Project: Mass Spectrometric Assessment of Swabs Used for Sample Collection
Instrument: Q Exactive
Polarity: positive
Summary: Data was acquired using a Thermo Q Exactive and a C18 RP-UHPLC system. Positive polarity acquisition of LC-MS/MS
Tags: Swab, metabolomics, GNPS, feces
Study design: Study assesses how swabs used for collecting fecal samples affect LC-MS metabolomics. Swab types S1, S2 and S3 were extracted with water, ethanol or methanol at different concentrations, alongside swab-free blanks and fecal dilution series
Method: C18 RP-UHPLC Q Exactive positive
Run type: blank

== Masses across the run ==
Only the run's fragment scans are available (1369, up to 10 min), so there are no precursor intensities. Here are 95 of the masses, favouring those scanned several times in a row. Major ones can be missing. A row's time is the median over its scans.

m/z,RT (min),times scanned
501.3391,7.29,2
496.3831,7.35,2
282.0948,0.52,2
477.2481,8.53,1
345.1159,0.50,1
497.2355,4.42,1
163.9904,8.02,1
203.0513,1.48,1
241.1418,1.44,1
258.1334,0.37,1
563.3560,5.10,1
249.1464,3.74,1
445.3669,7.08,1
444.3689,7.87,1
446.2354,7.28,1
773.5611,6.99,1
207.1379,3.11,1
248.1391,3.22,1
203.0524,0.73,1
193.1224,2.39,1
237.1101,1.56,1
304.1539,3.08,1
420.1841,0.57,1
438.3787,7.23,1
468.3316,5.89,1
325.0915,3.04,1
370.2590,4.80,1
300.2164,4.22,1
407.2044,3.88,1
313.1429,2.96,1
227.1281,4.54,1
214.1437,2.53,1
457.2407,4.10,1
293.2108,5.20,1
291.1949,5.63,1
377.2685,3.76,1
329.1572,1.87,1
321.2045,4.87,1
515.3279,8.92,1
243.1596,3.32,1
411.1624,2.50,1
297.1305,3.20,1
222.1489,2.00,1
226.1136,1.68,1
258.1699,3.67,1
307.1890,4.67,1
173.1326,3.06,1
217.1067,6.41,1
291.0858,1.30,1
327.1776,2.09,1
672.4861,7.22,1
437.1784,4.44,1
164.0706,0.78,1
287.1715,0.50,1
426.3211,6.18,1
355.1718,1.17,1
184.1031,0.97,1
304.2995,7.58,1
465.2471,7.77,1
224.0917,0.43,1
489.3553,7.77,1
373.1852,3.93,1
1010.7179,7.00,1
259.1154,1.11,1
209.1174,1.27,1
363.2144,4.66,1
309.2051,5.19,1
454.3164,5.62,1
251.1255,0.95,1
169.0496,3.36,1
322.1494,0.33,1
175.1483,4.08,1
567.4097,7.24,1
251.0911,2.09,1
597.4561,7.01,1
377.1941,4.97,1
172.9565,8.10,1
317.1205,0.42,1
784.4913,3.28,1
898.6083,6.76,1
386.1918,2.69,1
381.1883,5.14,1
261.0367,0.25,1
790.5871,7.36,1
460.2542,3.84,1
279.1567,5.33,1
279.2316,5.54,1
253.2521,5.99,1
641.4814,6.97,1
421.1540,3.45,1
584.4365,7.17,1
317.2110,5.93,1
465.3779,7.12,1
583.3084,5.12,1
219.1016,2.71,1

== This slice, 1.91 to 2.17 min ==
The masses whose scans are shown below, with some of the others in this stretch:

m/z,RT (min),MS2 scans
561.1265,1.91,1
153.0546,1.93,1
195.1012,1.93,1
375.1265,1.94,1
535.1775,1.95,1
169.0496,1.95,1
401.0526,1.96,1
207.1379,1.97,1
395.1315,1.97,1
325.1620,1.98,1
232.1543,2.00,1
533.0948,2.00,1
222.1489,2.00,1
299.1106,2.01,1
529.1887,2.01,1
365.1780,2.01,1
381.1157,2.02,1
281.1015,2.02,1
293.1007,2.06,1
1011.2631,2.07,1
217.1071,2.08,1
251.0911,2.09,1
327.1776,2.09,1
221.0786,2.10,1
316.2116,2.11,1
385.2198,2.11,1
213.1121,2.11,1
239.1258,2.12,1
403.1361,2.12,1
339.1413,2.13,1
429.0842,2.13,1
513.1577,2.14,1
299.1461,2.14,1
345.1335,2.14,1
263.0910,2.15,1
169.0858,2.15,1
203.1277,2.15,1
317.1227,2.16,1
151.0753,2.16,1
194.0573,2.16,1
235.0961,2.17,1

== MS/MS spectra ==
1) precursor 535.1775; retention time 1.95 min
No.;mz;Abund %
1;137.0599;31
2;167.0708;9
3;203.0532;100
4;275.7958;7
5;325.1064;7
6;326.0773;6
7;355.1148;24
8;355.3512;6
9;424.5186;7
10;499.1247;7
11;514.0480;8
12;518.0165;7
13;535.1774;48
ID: Ion C24H32NaO12+, likely [M+Na]+ of C24H32O12; structure open.
Chance of each structure for C24H32O12 [M+Na]+:
COc1cc(C(OC2OC(CO)C(O)C(O)C2O)C(CO)c2cc(OC)c(O)c(OC)c2)ccc1O (in silico) 0.14
none of these 0.86
Assigned peaks:
137.0599: C8H9O2+
167.0708: C9H11O3+
203.0532: C6H12NaO6+
355.1148: C18H20NaO6+
535.1774: precursor

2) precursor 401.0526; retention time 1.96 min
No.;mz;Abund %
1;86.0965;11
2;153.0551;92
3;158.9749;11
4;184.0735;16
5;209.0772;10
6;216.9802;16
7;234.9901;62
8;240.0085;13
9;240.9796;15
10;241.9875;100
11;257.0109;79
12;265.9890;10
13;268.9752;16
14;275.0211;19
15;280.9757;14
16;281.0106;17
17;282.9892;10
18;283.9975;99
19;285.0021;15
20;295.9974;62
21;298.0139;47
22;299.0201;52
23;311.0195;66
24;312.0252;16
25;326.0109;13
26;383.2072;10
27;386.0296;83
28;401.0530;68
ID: Likely metal adduct ion.

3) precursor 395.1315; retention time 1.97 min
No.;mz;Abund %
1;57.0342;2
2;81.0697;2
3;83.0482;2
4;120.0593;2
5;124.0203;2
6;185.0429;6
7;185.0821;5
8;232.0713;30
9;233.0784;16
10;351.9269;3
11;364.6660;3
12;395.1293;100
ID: [M+Na]+ of C17H24O9; probably Syringin, COc1cc(C=CCO)cc(OC)c1OC1OC(CO)C(O)C(O)C1O or a near isomer.
Assigned peaks:
57.0342: C3H5O+
81.0697: C6H9+
83.0482: C5H7O+
185.0429: C6H10NaO5+
232.0713: C11H13NaO4+•
233.0784: C11H14NaO4+
395.1293: precursor

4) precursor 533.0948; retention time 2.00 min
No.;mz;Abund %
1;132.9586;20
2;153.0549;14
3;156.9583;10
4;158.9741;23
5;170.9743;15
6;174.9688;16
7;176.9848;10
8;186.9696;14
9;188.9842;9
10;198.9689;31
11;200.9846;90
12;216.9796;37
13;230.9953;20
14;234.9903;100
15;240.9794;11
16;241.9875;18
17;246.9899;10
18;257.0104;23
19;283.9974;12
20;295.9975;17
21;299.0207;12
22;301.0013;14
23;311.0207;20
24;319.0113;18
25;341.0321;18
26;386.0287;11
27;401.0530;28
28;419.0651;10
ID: Precursor loses C5H8O4 to 401.0530. Fragments with one fitting formula: 153.0549 C8H9O3+.

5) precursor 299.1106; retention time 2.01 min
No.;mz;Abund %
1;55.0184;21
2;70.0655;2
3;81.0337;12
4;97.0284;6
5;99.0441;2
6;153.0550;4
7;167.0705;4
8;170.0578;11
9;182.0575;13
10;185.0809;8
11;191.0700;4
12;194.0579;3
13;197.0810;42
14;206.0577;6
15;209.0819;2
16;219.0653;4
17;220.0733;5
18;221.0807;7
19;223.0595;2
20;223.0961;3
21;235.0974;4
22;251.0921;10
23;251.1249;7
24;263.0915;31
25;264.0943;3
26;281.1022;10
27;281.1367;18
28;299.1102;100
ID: Fragments with one fitting formula: 97.0284 C5H5O2+, 81.0337 C5H5O+, 55.0184 C3H3O+.

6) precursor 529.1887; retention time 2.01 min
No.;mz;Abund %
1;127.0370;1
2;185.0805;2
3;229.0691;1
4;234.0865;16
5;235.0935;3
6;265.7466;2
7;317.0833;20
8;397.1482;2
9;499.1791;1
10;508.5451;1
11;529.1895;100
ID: Ion C22H34NaO13+, likely [M+Na]+ of C22H34O13; structure open.

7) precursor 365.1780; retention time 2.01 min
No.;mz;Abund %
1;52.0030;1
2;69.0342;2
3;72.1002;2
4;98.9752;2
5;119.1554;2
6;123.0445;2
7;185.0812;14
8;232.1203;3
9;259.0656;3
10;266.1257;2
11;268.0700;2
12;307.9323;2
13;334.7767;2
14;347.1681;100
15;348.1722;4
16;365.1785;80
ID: Precursor loses H2O to 347.1681. Ranked ion formulas (unconfirmed): C20H29O4S+ 0.45.

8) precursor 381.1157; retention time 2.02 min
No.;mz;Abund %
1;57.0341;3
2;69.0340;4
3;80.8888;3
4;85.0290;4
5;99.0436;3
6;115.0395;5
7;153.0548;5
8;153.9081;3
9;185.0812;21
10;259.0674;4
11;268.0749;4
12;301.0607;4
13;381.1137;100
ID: Fragments with one fitting formula: 153.0548 C8H9O3+, 115.0395 C5H7O3+, 85.0290 C4H5O2+, 69.0340 C4H5O+, 57.0341 C3H5O+.

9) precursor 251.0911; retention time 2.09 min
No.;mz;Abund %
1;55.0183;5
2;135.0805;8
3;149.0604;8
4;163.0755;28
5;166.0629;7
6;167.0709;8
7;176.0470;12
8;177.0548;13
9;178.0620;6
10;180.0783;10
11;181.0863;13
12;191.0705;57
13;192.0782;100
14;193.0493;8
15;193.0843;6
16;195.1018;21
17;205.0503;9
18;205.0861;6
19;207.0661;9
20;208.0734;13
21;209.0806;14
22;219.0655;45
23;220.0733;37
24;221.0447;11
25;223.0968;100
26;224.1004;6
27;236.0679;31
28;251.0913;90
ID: Ion formula C13H15O5+; adduct and structure open.
Assigned peaks:
55.0183: C3H3O+
135.0805: C9H11O+
149.0604: C9H9O2+
163.0755: C10H11O2+ (C3H4O3 lost)
167.0709: C9H11O3+ (C4H4O2 lost)
176.0470: C10H8O3+•
177.0548: C10H9O3+ (C3H6O2 lost)
180.0783: C10H12O3+•
181.0863: C10H13O3+ (C3H2O2 lost)
191.0705: C11H11O3+ (C2H4O2 lost)
192.0782: C11H12O3+•
193.0493: C10H9O4+ (C3H6O lost)
195.1018: C11H15O3+ (C2O2 lost)
205.0503: C11H9O4+ (C2H6O lost)
205.0861: C12H13O3+ (CH2O2 lost)
207.0661: C11H11O4+ (C2H4O lost)
208.0734: C11H12O4+•
209.0806: C11H13O4+ (C2H2O lost)
219.0655: C12H11O4+ (CH4O lost)
220.0733: C12H12O4+•
221.0447: C11H9O5+ (C2H6 lost)
223.0968: C12H15O4+ (CO lost)
236.0679: C12H12O5+•
251.0913: precursor

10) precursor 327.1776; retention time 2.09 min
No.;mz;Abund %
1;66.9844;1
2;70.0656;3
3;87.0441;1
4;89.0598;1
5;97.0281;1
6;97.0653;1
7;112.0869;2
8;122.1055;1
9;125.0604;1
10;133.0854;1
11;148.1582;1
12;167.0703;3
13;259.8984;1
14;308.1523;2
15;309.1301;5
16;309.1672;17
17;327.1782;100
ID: Precursor loses H2O to 309.1672. Fragments with one fitting formula: 125.0604 C7H9O2+, 112.0869 C5H10N3+, 97.0653 C6H9O+, 97.0281 C5H5O2+, 89.0598 C4H9O2+, 87.0441 C4H7O2+, 70.0656 C4H8N+.

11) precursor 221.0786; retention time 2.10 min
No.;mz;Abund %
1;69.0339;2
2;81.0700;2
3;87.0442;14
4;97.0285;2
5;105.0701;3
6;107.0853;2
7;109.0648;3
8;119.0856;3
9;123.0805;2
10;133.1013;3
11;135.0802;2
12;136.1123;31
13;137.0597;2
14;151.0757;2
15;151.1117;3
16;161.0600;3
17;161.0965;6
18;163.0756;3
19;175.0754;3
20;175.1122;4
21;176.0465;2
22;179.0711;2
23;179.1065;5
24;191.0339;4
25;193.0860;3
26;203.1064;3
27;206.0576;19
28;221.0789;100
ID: Ion formula probably C10H14NaO4+. A better scan would help confirm this.

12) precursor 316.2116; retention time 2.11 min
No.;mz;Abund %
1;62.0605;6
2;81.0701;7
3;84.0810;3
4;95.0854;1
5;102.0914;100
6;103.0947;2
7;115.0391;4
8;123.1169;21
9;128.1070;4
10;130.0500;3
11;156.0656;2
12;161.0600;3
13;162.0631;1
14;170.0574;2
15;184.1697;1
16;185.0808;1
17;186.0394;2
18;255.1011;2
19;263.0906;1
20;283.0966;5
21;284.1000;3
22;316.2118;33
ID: Ion C16H30NO5+, likely [M+H]+ of C16H29NO5; structure open. Class: Fatty Acyls.
Chance of each structure for C16H29NO5 [M+H]+:
COC(=O)CCC(=O)OCCN1C(C)(C)CC(O)CC1(C)C 0.11
CC1(C)CC(OC(=O)CCCC(=O)O)CC(C)(C)N1CCO (in silico) 0.03
COC(=O)CCC(=O)OC1CC(C)(C)N(CCO)C(C)(C)C1 (in silico) 0.03
none of these 0.83
Assigned peaks:
62.0605: C2H8NO+
81.0701: C6H9+
102.0914: C5H12NO+
115.0391: C5H7O3+
123.1169: C9H15+
316.2118: precursor

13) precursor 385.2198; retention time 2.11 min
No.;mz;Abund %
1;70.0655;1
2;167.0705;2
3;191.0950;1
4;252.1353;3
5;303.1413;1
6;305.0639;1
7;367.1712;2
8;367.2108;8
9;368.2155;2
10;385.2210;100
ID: Precursor loses H2O to 367.2108. Fragments with one fitting formula: 167.0705 C9H11O3+, 70.0655 C4H8N+.

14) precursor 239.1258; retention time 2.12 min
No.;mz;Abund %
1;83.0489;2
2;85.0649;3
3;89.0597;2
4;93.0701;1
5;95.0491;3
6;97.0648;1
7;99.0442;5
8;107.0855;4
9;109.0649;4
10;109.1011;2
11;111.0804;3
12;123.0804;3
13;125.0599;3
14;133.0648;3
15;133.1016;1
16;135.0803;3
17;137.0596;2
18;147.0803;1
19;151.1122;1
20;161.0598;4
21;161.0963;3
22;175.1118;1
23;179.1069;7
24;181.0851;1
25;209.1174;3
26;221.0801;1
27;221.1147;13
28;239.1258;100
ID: Ion C11H20NaO4+, likely [M+Na]+ of C11H20O4; structure open. A better scan would help confirm this.
Assigned peaks:
83.0489: C5H7O+
85.0649: C5H9O+
89.0597: C4H9O2+
93.0701: C7H9+
95.0491: C6H7O+
97.0648: C6H9O+
99.0442: C5H7O2+
107.0855: C8H11+
109.0649: C7H9O+
109.1011: C8H13+
111.0804: C7H11O+
123.0804: C8H11O+
125.0599: C7H9O2+
133.0648: C9H9O+
133.1016: C10H13+
135.0803: C9H11O+
137.0596: C8H9O2+
147.0803: C10H11O+
151.1122: C10H15O+
161.0963: C11H13O+
179.1069: C11H15O2+
221.1147: C11H18NaO3+ (H2O lost)
239.1258: precursor

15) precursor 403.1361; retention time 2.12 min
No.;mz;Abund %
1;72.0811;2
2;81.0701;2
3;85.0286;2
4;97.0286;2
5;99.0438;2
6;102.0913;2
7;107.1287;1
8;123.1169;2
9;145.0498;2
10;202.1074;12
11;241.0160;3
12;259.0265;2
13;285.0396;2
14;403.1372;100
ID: Ion formula probably C19H24NaO8+. Another ion of the same compound would help confirm this.

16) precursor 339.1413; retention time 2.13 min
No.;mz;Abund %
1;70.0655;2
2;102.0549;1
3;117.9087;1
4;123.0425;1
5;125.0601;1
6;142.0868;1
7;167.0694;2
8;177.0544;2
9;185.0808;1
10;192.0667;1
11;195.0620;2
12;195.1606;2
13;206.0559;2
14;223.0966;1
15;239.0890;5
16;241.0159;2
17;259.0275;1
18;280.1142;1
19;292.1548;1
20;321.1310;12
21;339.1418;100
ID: Precursor loses H2O to 321.1310. Fragments with one fitting formula: 142.0868 C7H12NO2+, 125.0601 C7H9O2+, 102.0549 C4H8NO2+, 70.0655 C4H8N+.

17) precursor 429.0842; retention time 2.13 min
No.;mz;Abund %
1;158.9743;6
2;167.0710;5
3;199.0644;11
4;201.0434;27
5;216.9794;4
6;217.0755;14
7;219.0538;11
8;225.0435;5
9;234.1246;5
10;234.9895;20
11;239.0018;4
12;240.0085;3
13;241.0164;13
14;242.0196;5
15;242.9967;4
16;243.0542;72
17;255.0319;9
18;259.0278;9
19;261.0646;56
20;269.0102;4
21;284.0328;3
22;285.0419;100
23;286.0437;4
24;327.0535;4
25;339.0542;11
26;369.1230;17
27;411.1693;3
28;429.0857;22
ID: Likely metal adduct ion.

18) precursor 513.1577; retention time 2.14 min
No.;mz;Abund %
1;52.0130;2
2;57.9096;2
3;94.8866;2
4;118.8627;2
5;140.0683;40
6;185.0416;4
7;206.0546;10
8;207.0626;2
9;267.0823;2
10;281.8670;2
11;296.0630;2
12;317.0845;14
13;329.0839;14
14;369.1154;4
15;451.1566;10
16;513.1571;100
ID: Ion C21H30NaO13+, likely [M+Na]+ of C21H30O13; structure open. Class: Saccharolipids.
Chance of each structure for C21H30O13 [M+Na]+:
COc1cc(CO)cc(OC)c1OC1OC(COC(=O)CC(C)(O)CC(=O)O)C(O)C(O)C1O (in silico) 0.15
COc1cc(OC2OC(COC(=O)CC(C)(O)CC(=O)O)C(O)C(O)C2O)cc(OC)c1OC (in silico) 0.06
none of these 0.79
Assigned peaks:
185.0416: C6H10NaO5+
206.0546: C9H11NaO4+•
207.0626: C9H12NaO4+
317.0845: C11H18NaO9+
329.0839: C12H18NaO9+
369.1154: C15H22NaO9+
451.1566: C20H28NaO10+ (CH2O3 lost)
513.1571: precursor

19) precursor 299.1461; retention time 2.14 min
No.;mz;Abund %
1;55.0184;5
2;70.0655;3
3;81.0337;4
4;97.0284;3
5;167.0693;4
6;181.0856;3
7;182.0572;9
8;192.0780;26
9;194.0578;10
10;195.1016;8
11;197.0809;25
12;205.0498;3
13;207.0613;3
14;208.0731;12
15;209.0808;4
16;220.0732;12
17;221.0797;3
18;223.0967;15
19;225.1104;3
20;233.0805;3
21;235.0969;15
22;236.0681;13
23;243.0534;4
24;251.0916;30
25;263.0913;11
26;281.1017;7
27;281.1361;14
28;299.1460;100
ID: Precursor loses H2O to 281.1361. Fragments with one fitting formula: 97.0284 C5H5O2+, 81.0337 C5H5O+, 70.0655 C4H8N+, 55.0184 C3H3O+.

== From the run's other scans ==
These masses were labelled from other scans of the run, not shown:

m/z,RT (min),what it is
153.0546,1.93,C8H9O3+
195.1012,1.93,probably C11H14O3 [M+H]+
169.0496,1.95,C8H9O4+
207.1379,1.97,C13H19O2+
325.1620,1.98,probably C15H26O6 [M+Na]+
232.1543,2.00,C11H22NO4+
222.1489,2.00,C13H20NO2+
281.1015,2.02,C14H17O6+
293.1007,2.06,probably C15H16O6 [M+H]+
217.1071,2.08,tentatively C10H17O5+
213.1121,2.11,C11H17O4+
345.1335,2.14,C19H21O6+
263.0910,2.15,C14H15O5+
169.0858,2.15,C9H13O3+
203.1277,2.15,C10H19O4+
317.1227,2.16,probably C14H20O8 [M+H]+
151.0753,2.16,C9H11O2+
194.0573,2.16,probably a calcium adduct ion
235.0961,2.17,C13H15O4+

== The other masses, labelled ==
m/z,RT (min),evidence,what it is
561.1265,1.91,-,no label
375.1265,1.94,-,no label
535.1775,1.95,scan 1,probably C24H32O12 [M+Na]+
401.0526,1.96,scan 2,probably a metal adduct ion
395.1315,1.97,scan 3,"likely Syringin or an isomer, C17H24O9 [M+Na]+"
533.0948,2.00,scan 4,no label
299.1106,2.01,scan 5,no label
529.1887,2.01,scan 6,probably C22H34O13 [M+Na]+
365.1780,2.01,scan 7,no label
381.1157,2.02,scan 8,no label
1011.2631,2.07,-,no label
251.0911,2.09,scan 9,C13H15O5+
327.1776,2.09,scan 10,no label
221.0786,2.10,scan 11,tentatively C10H14NaO4+
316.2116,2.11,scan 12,probably C16H29NO5 [M+H]+
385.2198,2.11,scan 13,no label
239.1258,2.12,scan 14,probably C11H20O4 [M+Na]+
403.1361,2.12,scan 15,tentatively C19H24NaO8+
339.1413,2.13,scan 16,no label
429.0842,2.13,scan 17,probably a metal adduct ion
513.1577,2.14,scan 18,probably C21H30O13 [M+Na]+
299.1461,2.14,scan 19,no label